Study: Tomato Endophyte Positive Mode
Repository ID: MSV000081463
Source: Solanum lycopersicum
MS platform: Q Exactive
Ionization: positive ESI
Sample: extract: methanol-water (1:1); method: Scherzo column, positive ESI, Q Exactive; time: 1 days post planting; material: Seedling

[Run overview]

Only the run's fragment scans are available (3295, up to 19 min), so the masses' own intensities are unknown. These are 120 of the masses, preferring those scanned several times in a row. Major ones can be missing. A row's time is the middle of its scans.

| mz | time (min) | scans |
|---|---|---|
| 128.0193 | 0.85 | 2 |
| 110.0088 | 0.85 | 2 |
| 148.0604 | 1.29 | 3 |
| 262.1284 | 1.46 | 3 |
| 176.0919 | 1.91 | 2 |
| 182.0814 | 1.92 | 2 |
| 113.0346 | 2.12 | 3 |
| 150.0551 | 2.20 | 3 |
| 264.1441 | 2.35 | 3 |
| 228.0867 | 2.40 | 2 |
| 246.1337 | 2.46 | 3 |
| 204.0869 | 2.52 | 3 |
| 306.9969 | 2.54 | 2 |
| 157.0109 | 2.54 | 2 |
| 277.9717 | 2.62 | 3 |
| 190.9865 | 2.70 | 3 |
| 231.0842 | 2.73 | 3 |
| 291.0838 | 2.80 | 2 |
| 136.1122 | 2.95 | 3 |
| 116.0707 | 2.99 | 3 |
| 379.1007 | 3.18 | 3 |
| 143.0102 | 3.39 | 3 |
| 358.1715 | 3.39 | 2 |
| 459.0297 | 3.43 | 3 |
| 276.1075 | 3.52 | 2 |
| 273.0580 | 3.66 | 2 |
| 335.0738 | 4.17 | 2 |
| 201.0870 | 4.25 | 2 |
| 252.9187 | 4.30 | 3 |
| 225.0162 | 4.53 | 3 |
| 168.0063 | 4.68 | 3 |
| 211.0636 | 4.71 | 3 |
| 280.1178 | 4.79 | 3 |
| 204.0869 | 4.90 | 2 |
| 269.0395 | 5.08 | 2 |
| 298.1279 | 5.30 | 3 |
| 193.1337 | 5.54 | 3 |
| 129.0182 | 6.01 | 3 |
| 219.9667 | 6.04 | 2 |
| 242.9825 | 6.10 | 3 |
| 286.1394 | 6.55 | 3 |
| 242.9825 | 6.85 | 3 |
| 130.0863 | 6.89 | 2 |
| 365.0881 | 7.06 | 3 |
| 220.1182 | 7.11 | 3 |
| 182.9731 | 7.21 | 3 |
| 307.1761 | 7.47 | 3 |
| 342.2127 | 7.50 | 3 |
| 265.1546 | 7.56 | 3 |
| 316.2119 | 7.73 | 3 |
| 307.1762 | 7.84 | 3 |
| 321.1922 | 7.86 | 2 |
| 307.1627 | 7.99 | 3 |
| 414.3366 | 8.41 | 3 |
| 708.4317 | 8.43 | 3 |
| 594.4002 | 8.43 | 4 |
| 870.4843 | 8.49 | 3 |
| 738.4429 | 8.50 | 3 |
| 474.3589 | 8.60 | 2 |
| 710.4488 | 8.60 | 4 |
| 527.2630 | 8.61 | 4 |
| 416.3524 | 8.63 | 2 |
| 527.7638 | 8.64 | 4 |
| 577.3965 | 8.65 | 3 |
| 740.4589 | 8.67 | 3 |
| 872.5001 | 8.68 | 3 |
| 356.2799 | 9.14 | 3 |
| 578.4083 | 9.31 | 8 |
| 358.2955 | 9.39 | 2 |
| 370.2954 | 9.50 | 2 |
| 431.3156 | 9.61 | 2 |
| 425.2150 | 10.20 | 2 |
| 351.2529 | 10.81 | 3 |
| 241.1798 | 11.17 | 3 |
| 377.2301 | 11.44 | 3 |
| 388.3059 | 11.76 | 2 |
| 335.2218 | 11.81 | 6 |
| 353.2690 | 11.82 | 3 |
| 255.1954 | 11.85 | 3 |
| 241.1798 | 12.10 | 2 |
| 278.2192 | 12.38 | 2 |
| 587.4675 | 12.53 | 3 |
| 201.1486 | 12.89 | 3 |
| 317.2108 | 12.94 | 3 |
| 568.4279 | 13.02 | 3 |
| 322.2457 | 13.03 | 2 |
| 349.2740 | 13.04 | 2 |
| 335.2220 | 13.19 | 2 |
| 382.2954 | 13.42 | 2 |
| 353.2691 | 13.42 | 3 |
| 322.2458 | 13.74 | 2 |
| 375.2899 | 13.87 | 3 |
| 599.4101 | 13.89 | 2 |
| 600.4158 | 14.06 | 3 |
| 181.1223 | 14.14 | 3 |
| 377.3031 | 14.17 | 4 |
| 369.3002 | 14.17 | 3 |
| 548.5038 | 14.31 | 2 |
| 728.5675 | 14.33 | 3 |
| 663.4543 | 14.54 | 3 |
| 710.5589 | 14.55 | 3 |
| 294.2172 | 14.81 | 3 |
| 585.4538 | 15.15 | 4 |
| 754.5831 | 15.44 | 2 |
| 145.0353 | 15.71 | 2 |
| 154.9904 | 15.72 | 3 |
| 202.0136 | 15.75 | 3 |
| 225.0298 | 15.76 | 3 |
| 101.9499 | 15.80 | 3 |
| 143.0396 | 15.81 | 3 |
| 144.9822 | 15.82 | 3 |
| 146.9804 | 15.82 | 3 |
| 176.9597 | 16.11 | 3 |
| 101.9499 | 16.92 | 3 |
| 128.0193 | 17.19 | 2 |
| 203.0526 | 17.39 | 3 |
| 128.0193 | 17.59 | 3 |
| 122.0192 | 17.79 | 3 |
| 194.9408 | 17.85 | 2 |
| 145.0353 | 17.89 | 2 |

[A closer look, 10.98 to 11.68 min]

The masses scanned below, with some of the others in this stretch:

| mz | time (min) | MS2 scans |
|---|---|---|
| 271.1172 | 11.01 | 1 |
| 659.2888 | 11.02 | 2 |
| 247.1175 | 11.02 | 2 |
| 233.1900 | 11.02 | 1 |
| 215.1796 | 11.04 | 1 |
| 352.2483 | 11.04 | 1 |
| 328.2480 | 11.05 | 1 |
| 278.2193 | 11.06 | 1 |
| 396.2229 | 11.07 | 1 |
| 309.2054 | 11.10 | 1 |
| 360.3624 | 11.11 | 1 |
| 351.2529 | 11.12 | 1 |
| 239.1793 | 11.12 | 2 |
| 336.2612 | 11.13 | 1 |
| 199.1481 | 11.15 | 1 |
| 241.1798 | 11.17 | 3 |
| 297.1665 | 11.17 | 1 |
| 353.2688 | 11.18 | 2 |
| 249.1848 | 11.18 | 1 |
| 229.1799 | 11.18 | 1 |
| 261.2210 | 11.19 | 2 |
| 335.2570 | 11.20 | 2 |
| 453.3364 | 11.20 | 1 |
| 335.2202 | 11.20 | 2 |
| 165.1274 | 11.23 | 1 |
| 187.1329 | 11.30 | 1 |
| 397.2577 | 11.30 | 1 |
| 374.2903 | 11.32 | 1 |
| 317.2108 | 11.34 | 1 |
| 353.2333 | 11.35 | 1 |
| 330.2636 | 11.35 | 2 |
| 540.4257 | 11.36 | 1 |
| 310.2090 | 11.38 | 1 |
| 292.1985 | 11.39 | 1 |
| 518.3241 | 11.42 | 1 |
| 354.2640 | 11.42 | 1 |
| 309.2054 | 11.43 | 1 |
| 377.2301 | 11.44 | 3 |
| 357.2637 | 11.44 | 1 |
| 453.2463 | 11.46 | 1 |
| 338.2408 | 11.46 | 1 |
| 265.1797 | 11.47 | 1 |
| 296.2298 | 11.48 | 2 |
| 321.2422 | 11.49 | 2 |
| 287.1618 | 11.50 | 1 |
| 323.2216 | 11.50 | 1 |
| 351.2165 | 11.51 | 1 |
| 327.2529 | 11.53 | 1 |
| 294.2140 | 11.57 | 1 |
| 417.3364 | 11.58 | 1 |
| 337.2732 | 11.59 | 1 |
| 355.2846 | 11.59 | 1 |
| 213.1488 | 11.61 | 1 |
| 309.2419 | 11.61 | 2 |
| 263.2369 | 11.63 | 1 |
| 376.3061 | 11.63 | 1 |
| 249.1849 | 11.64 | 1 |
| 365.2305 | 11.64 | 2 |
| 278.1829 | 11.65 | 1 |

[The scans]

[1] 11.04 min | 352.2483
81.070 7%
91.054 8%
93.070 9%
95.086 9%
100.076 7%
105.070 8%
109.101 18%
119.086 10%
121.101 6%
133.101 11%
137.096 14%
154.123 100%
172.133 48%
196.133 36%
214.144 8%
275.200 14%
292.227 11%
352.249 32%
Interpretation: The ion is C20H34NO4+. This scan alone may not settle the call.
Peak assignments:
m/z 352.249 C20H34NO4+ (precursor)
m/z 292.227 C18H30NO2+
m/z 275.200 C18H27O2+
m/z 214.144 C11H20NO3+
m/z 196.133 C11H18NO2+
m/z 172.133 C9H18NO2+
m/z 154.123 C9H16NO+
m/z 137.096 C9H13O+
m/z 133.101 C10H13+
m/z 121.101 C9H13+
m/z 119.086 C9H11+
m/z 109.101 C8H13+
m/z 105.070 C8H9+
m/z 100.076 C5H10NO+
m/z 95.086 C7H11+
m/z 93.070 C7H9+
m/z 91.054 C7H7+
m/z 81.070 C6H9+

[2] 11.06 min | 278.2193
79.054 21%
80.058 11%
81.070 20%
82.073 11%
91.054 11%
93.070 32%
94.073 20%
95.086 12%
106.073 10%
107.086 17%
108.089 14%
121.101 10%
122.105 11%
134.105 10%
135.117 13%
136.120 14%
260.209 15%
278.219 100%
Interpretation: Best ion formula, uncertain: C18H29O2+. The selected precursor is its M+1 isotope peak.

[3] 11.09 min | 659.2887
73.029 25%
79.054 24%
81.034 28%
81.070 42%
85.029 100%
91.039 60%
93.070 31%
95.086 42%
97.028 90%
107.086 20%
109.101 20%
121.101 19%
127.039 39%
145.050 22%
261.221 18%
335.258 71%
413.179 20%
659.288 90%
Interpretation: C29H48NaO15+; most likely C29H48O15 as [M+Na]+. No structure assigned.
Peak assignments:
m/z 659.288 C29H48NaO15+ (precursor)
m/z 413.179 C18H30NaO9+
m/z 335.258 C21H35O3+
m/z 261.221 C18H29O+
m/z 145.050 C6H9O4+
m/z 127.039 C6H7O3+
m/z 121.101 C9H13+
m/z 109.101 C8H13+
m/z 107.086 C8H11+
m/z 97.028 C5H5O2+
m/z 95.086 C7H11+
m/z 93.070 C7H9+
m/z 91.039 C3H7O3+
m/z 85.029 C4H5O2+
m/z 81.070 C6H9+
m/z 81.034 C5H5O+
m/z 79.054 C6H7+
m/z 73.029 C3H5O2+

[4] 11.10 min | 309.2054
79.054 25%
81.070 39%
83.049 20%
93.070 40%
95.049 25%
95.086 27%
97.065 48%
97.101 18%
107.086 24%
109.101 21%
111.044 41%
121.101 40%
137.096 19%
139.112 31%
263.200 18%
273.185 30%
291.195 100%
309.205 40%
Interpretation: Tentatively the lipid FA 18:4;O2 (C18H28O4, [M+H]+).
Peak assignments:
m/z 309.205 C18H29O4+ (precursor)
m/z 291.195 C18H27O3+
m/z 273.185 C18H25O2+
m/z 263.200 C17H27O2+
m/z 139.112 C9H15O+
m/z 137.096 C9H13O+
m/z 121.101 C9H13+
m/z 111.044 C6H7O2+
m/z 109.101 C8H13+
m/z 107.086 C8H11+
m/z 97.101 C7H13+
m/z 97.065 C6H9O+
m/z 95.086 C7H11+
m/z 95.049 C6H7O+
m/z 93.070 C7H9+
m/z 83.049 C5H7O+
m/z 81.070 C6H9+
m/z 79.054 C6H7+

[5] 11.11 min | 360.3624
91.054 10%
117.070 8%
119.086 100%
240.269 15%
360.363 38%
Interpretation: [M]+ of C25H46N; a weak lead is (4-ethylphenyl)methyl-dimethyl-tetradecylazanium, CCCCCCCCCCCCCC[N+](C)(C)Cc1ccc(CC)cc1 or something close to it. Likely class: Benzene and substituted derivatives.
Peak assignments:
m/z 360.363 C25H46N+ (precursor)
m/z 240.269 C16H34N+
m/z 119.086 C9H11+
m/z 117.070 C9H9+
m/z 91.054 C7H7+

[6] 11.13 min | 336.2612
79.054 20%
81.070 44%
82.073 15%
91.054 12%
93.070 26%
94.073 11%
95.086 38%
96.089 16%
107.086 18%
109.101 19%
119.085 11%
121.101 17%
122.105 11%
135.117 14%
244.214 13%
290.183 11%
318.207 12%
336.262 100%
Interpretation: Tentatively the lipid MG 18:3 (C21H36O4, [M+H-H2O]+). The selected precursor is its M+1 isotope peak.

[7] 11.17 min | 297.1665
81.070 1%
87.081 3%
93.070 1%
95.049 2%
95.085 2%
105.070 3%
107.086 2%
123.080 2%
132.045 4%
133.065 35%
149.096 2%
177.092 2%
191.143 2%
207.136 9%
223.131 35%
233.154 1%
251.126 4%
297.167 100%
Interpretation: Best ion formula, uncertain: C14H26NaO5+. Another ion of the same compound would help confirm this.
Peak assignments:
m/z 297.167 C14H26NaO5+ (precursor)
m/z 251.126 C12H20NaO4+
m/z 223.131 C11H20NaO3+
m/z 207.136 C11H20NaO2+
m/z 191.143 C13H19O+
m/z 177.092 C11H13O2+
m/z 149.096 C10H13O+
m/z 133.065 C9H9O+
m/z 123.080 C8H11O+
m/z 107.086 C8H11+
m/z 105.070 C8H9+
m/z 95.085 C7H11+
m/z 95.049 C6H7O+
m/z 87.081 C5H11O+
m/z 81.070 C6H9+

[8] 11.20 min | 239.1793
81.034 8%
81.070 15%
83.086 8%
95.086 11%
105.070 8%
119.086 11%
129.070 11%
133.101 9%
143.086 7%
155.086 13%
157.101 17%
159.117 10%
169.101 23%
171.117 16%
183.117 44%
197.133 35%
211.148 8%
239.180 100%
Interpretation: Best ion formula, uncertain: C18H23+.
Peak assignments:
m/z 239.180 C18H23+ (precursor)
m/z 211.148 C16H19+
m/z 197.133 C15H17+
m/z 183.117 C14H15+
m/z 171.117 C13H15+
m/z 169.101 C13H13+
m/z 159.117 C12H15+
m/z 157.101 C12H13+
m/z 155.086 C12H11+
m/z 143.086 C11H11+
m/z 133.101 C10H13+
m/z 129.070 C10H9+
m/z 119.086 C9H11+
m/z 105.070 C8H9+
m/z 95.086 C7H11+
m/z 83.086 C6H11+
m/z 81.070 C6H9+

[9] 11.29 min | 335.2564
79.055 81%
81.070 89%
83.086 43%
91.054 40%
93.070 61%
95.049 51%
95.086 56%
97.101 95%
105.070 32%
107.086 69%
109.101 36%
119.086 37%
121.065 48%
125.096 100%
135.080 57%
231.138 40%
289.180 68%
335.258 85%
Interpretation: Best ion formula, uncertain: C21H35O3+. This scan alone may not settle the call.
Peak assignments:
m/z 335.258 C21H35O3+ (precursor)
m/z 135.080 C9H11O+
m/z 125.096 C8H13O+
m/z 121.065 C8H9O+
m/z 119.086 C9H11+
m/z 109.101 C8H13+
m/z 107.086 C8H11+
m/z 105.070 C8H9+
m/z 97.101 C7H13+
m/z 95.086 C7H11+
m/z 95.049 C6H7O+
m/z 93.070 C7H9+
m/z 91.054 C7H7+
m/z 83.086 C6H11+
m/z 81.070 C6H9+
m/z 79.055 C6H7+

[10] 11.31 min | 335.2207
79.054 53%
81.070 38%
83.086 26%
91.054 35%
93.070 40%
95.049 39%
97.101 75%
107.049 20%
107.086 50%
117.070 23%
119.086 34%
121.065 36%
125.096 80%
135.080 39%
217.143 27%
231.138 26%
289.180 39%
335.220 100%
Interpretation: Best ion formula, uncertain: C18H32NaO4+. This scan alone may not settle the call.
Peak assignments:
m/z 335.220 C18H32NaO4+ (precursor)
m/z 217.143 C11H21O4+
m/z 135.080 C9H11O+
m/z 125.096 C8H13O+
m/z 121.065 C8H9O+
m/z 119.086 C9H11+
m/z 117.070 C9H9+
m/z 107.086 C8H11+
m/z 107.049 C7H7O+
m/z 97.101 C7H13+
m/z 95.049 C6H7O+
m/z 93.070 C7H9+
m/z 91.054 C7H7+
m/z 83.086 C6H11+
m/z 81.070 C6H9+
m/z 79.054 C6H7+

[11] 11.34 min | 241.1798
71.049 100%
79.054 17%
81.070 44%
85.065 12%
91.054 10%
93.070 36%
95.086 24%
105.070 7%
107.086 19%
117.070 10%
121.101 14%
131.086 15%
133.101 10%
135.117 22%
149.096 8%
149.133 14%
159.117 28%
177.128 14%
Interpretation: C14H25O3+; most likely C14H24O3 as [M+H]+. No structure assigned.
Chance of each structure for C14H24O3 [M+H]+:
methyl 12-methoxydodeca-9,11-dienoate, COC=CC=CCCCCCCCC(=O)OC, p=21%
not listed, p=79%
Peak assignments:
m/z 177.128 C12H17O+
m/z 159.117 C12H15+
m/z 149.133 C11H17+
m/z 135.117 C10H15+
m/z 131.086 C10H11+
m/z 121.101 C9H13+
m/z 117.070 C9H9+
m/z 107.086 C8H11+
m/z 105.070 C8H9+
m/z 95.086 C7H11+
m/z 93.070 C7H9+
m/z 91.054 C7H7+
m/z 85.065 C5H9O+
m/z 81.070 C6H9+
m/z 79.054 C6H7+
m/z 71.049 C4H7O+

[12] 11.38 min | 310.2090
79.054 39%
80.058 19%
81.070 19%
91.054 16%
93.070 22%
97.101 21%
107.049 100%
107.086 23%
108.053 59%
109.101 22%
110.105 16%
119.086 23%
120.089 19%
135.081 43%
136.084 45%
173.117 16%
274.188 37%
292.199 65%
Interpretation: The ion is C18H29O4+. The selected precursor is its M+1 isotope peak.

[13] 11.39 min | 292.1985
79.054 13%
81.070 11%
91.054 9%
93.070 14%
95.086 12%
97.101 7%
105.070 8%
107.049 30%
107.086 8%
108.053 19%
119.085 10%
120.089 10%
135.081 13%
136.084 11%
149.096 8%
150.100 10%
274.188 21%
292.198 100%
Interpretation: The ion is C18H27O3+. The selected precursor is its M+1 isotope peak.

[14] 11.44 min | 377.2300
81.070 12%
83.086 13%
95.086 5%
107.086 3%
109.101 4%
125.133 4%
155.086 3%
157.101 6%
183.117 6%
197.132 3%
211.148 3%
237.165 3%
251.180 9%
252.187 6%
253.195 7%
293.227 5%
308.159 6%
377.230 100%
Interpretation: Formula candidates: C26H33S+ 0.28. By mass alone: 157.101 C12H13+, 155.086 C12H11+, 125.133 C9H17+, 109.101 C8H13+, 107.086 C8H11+, 95.086 C7H11+, 83.086 C6H11+, 81.070 C6H9+.

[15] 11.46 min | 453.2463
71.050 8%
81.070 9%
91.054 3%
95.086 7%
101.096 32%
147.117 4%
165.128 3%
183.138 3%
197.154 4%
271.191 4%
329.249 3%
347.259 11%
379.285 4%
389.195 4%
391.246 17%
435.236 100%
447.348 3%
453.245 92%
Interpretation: C22H38NaO8+; most likely C22H38O8 as [M+Na]+. No structure assigned.
Peak assignments:
m/z 453.245 C22H38NaO8+ (precursor)
m/z 435.236 C22H36NaO7+
m/z 391.246 C21H36NaO5+
m/z 147.117 C11H15+
m/z 101.096 C6H13O+
m/z 95.086 C7H11+
m/z 81.070 C6H9+
m/z 71.050 C4H7O+

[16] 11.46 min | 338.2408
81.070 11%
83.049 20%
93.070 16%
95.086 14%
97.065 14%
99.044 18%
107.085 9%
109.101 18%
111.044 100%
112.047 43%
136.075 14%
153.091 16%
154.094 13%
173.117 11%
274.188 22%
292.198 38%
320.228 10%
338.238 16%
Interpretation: The ion is C20H33O4+. The selected precursor is its M+1 isotope peak.

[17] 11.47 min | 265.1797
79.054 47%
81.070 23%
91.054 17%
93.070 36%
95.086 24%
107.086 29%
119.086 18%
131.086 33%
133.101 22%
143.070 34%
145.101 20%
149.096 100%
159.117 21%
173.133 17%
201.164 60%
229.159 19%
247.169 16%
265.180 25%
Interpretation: Tentatively the lipid FA 16:4;O (C16H24O3, [M+H]+).
Peak assignments:
m/z 265.180 C16H25O3+ (precursor)
m/z 247.169 C16H23O2+
m/z 229.159 C16H21O+
m/z 201.164 C15H21+
m/z 173.133 C13H17+
m/z 159.117 C12H15+
m/z 149.096 C10H13O+
m/z 145.101 C11H13+
m/z 143.070 C7H11O3+
m/z 133.101 C10H13+
m/z 131.086 C10H11+
m/z 119.086 C9H11+
m/z 107.086 C8H11+
m/z 95.086 C7H11+
m/z 93.070 C7H9+
m/z 91.054 C7H7+
m/z 81.070 C6H9+
m/z 79.054 C6H7+

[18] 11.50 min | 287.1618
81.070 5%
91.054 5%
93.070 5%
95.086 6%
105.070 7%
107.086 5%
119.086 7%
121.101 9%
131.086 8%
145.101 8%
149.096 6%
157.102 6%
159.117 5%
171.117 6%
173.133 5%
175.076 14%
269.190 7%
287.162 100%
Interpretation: Appears at about the same time as scan 17, and together they fit one molecule, C16H24O3, as [M+H]+ there and [M+Na]+ here. From this scan alone: By mass alone: 173.133 C13H17+, 159.117 C12H15+, 145.101 C11H13+, 131.086 C10H11+, 121.101 C9H13+, 119.086 C9H11+, 107.086 C8H11+, 105.070 C8H9+, 95.086 C7H11+, 93.070 C7H9+, 91.054 C7H7+, 81.070 C6H9+.

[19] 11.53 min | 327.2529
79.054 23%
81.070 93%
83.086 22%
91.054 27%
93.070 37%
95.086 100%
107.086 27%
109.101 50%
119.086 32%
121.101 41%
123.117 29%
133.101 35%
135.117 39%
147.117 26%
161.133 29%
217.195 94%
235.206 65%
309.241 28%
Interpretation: Tentatively the lipid MG 16:2 (C19H34O4, [M+H]+).
Peak assignments:
m/z 309.241 C19H33O3+
m/z 235.206 C16H27O+
m/z 217.195 C16H25+
m/z 161.133 C12H17+
m/z 147.117 C11H15+
m/z 135.117 C10H15+
m/z 133.101 C10H13+
m/z 123.117 C9H15+
m/z 121.101 C9H13+
m/z 119.086 C9H11+
m/z 109.101 C8H13+
m/z 107.086 C8H11+
m/z 95.086 C7H11+
m/z 93.070 C7H9+
m/z 91.054 C7H7+
m/z 83.086 C6H11+
m/z 81.070 C6H9+
m/z 79.054 C6H7+

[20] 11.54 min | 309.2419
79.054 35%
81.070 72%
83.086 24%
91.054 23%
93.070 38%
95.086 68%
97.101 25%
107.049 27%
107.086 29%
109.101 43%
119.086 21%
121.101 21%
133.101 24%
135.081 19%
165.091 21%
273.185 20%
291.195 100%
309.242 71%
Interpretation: The ion is C19H33O3+.
Peak assignments:
m/z 309.242 C19H33O3+ (precursor)
m/z 165.091 C10H13O2+
m/z 135.081 C9H11O+
m/z 133.101 C10H13+
m/z 121.101 C9H13+
m/z 119.086 C9H11+
m/z 109.101 C8H13+
m/z 107.086 C8H11+
m/z 107.049 C7H7O+
m/z 97.101 C7H13+
m/z 95.086 C7H11+
m/z 93.070 C7H9+
m/z 91.054 C7H7+
m/z 83.086 C6H11+
m/z 81.070 C6H9+
m/z 79.054 C6H7+

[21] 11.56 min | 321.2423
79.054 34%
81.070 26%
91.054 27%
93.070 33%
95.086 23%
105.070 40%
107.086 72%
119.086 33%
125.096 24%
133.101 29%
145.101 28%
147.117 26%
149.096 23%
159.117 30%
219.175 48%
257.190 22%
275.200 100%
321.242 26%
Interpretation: Tentatively the lipid FA 18:4;O ethyl ester (C20H32O3, [M+H]+).
Peak assignments:
m/z 321.242 C20H33O3+ (precursor)
m/z 275.200 C18H27O2+
m/z 257.190 C18H25O+
m/z 219.175 C15H23O+
m/z 159.117 C12H15+
m/z 149.096 C10H13O+
m/z 147.117 C11H15+
m/z 145.101 C11H13+
m/z 133.101 C10H13+
m/z 125.096 C8H13O+
m/z 119.086 C9H11+
m/z 107.086 C8H11+
m/z 105.070 C8H9+
m/z 95.086 C7H11+
m/z 93.070 C7H9+
m/z 91.054 C7H7+
m/z 81.070 C6H9+
m/z 79.054 C6H7+

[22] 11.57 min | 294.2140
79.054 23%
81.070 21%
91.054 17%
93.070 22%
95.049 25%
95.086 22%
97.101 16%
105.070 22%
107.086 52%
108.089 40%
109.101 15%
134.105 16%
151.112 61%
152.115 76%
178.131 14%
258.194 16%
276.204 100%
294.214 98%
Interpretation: The ion is C18H29O3+. The selected precursor is its M+1 isotope peak.

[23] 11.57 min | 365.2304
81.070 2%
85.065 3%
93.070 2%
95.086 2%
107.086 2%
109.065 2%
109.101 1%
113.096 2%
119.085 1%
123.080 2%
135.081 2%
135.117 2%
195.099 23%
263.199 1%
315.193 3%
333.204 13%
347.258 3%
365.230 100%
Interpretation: Neutral losses: CH4O to 333.204. By mass alone: 135.117 C10H15+, 135.081 C9H11O+, 119.085 C9H11+, 113.096 C7H13O+, 109.101 C8H13+, 109.065 C7H9O+, 107.086 C8H11+, 95.086 C7H11+, 93.070 C7H9+, 85.065 C5H9O+, 81.070 C6H9+.

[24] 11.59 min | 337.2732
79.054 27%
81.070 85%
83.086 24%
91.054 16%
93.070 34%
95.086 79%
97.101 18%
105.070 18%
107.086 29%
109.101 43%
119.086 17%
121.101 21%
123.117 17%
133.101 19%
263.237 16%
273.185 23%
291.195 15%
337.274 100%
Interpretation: C21H37O3+; most likely C21H38O4 as [M+H-H2O]+. No structure assigned.
Peak assignments:
m/z 337.274 C21H37O3+ (precursor)
m/z 263.237 C18H31O+
m/z 133.101 C10H13+
m/z 123.117 C9H15+
m/z 121.101 C9H13+
m/z 119.086 C9H11+
m/z 109.101 C8H13+
m/z 107.086 C8H11+
m/z 105.070 C8H9+
m/z 97.101 C7H13+
m/z 95.086 C7H11+
m/z 93.070 C7H9+
m/z 91.054 C7H7+
m/z 83.086 C6H11+
m/z 81.070 C6H9+
m/z 79.054 C6H7+

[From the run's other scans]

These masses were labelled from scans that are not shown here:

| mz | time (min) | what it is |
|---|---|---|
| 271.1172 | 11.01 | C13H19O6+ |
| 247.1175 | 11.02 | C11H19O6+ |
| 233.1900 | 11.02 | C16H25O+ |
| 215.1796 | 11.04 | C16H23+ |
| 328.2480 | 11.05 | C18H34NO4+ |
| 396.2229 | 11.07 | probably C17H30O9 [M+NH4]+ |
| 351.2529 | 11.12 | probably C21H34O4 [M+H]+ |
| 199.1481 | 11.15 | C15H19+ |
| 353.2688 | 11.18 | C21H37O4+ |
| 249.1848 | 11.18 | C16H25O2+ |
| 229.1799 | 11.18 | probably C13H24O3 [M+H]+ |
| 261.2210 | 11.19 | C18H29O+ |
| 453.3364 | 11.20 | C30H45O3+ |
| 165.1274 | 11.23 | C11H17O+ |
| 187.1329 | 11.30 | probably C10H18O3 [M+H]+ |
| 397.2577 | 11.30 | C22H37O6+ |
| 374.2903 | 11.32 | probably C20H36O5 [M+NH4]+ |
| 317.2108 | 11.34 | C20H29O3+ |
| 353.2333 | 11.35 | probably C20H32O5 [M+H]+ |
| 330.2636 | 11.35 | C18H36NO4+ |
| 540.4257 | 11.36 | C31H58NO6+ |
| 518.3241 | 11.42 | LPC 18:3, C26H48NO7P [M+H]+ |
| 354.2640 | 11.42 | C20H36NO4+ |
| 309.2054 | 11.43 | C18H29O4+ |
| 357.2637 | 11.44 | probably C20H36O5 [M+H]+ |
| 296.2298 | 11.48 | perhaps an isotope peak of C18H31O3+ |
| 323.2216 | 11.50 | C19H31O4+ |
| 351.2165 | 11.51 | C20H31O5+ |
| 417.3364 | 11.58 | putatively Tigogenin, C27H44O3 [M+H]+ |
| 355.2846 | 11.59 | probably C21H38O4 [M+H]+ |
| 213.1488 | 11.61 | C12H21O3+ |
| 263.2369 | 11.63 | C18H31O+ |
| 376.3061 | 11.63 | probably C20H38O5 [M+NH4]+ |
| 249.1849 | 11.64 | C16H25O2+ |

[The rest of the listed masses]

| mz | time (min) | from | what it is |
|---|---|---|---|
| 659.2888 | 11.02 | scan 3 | probably C29H48O15 [M+Na]+ |
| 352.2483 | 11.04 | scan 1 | probably C20H34NO4+ |
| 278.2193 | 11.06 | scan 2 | perhaps an isotope peak of C18H29O2+ |
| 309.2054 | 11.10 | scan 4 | tentatively FA 18:4;O2, C18H28O4 [M+H]+ |
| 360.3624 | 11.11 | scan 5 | tentatively (4-ethylphenyl)methyl-dimethyl-tetradecylazanium or an isomer, C25H46N [M]+, usually a lab contaminant |
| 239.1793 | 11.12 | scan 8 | tentatively C18H23+ |
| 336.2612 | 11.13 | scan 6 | perhaps an isotope peak of C21H35O3+ |
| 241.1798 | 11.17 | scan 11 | probably C14H24O3 [M+H]+ |
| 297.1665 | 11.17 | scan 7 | tentatively C14H26NaO5+ |
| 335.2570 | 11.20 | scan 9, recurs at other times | tentatively C21H35O3+ (perhaps background, or a peak's tail) |
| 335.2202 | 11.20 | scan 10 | tentatively C18H32NaO4+ |
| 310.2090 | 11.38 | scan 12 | perhaps an isotope peak of C18H29O4+ |
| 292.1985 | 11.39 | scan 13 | perhaps an isotope peak of C18H27O3+ |
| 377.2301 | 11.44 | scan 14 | unknown |
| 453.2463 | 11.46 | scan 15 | probably C22H38O8 [M+Na]+ |
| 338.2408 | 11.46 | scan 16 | perhaps an isotope peak of C20H33O4+ |
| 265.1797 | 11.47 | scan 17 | tentatively FA 16:4;O, C16H24O3 [M+H]+ |
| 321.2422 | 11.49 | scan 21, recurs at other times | tentatively FA 18:4;O ethyl ester, C20H32O3 [M+H]+ (perhaps background, or a peak's tail) |
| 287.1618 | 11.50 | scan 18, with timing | probably [M+Na]+ of the molecule that gives 265.1797 (tentatively FA 16:4;O) |
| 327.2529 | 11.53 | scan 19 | tentatively MG 16:2, C19H34O4 [M+H]+ |
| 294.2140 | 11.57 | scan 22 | perhaps an isotope peak of C18H29O3+ |
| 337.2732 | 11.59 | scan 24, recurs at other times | probably C21H38O4 [M+H-H2O]+ (perhaps background, or a peak's tail) |
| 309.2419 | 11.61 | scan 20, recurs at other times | C19H33O3+ (perhaps background, or a peak's tail) |
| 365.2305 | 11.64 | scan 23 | unknown |
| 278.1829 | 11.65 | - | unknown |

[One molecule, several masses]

- At 11.47 min, 2 masses probably come from one molecule, tentatively FA 16:4;O (C16H24O3): 265.1797 [M+H]+ and 287.1618 [M+Na]+.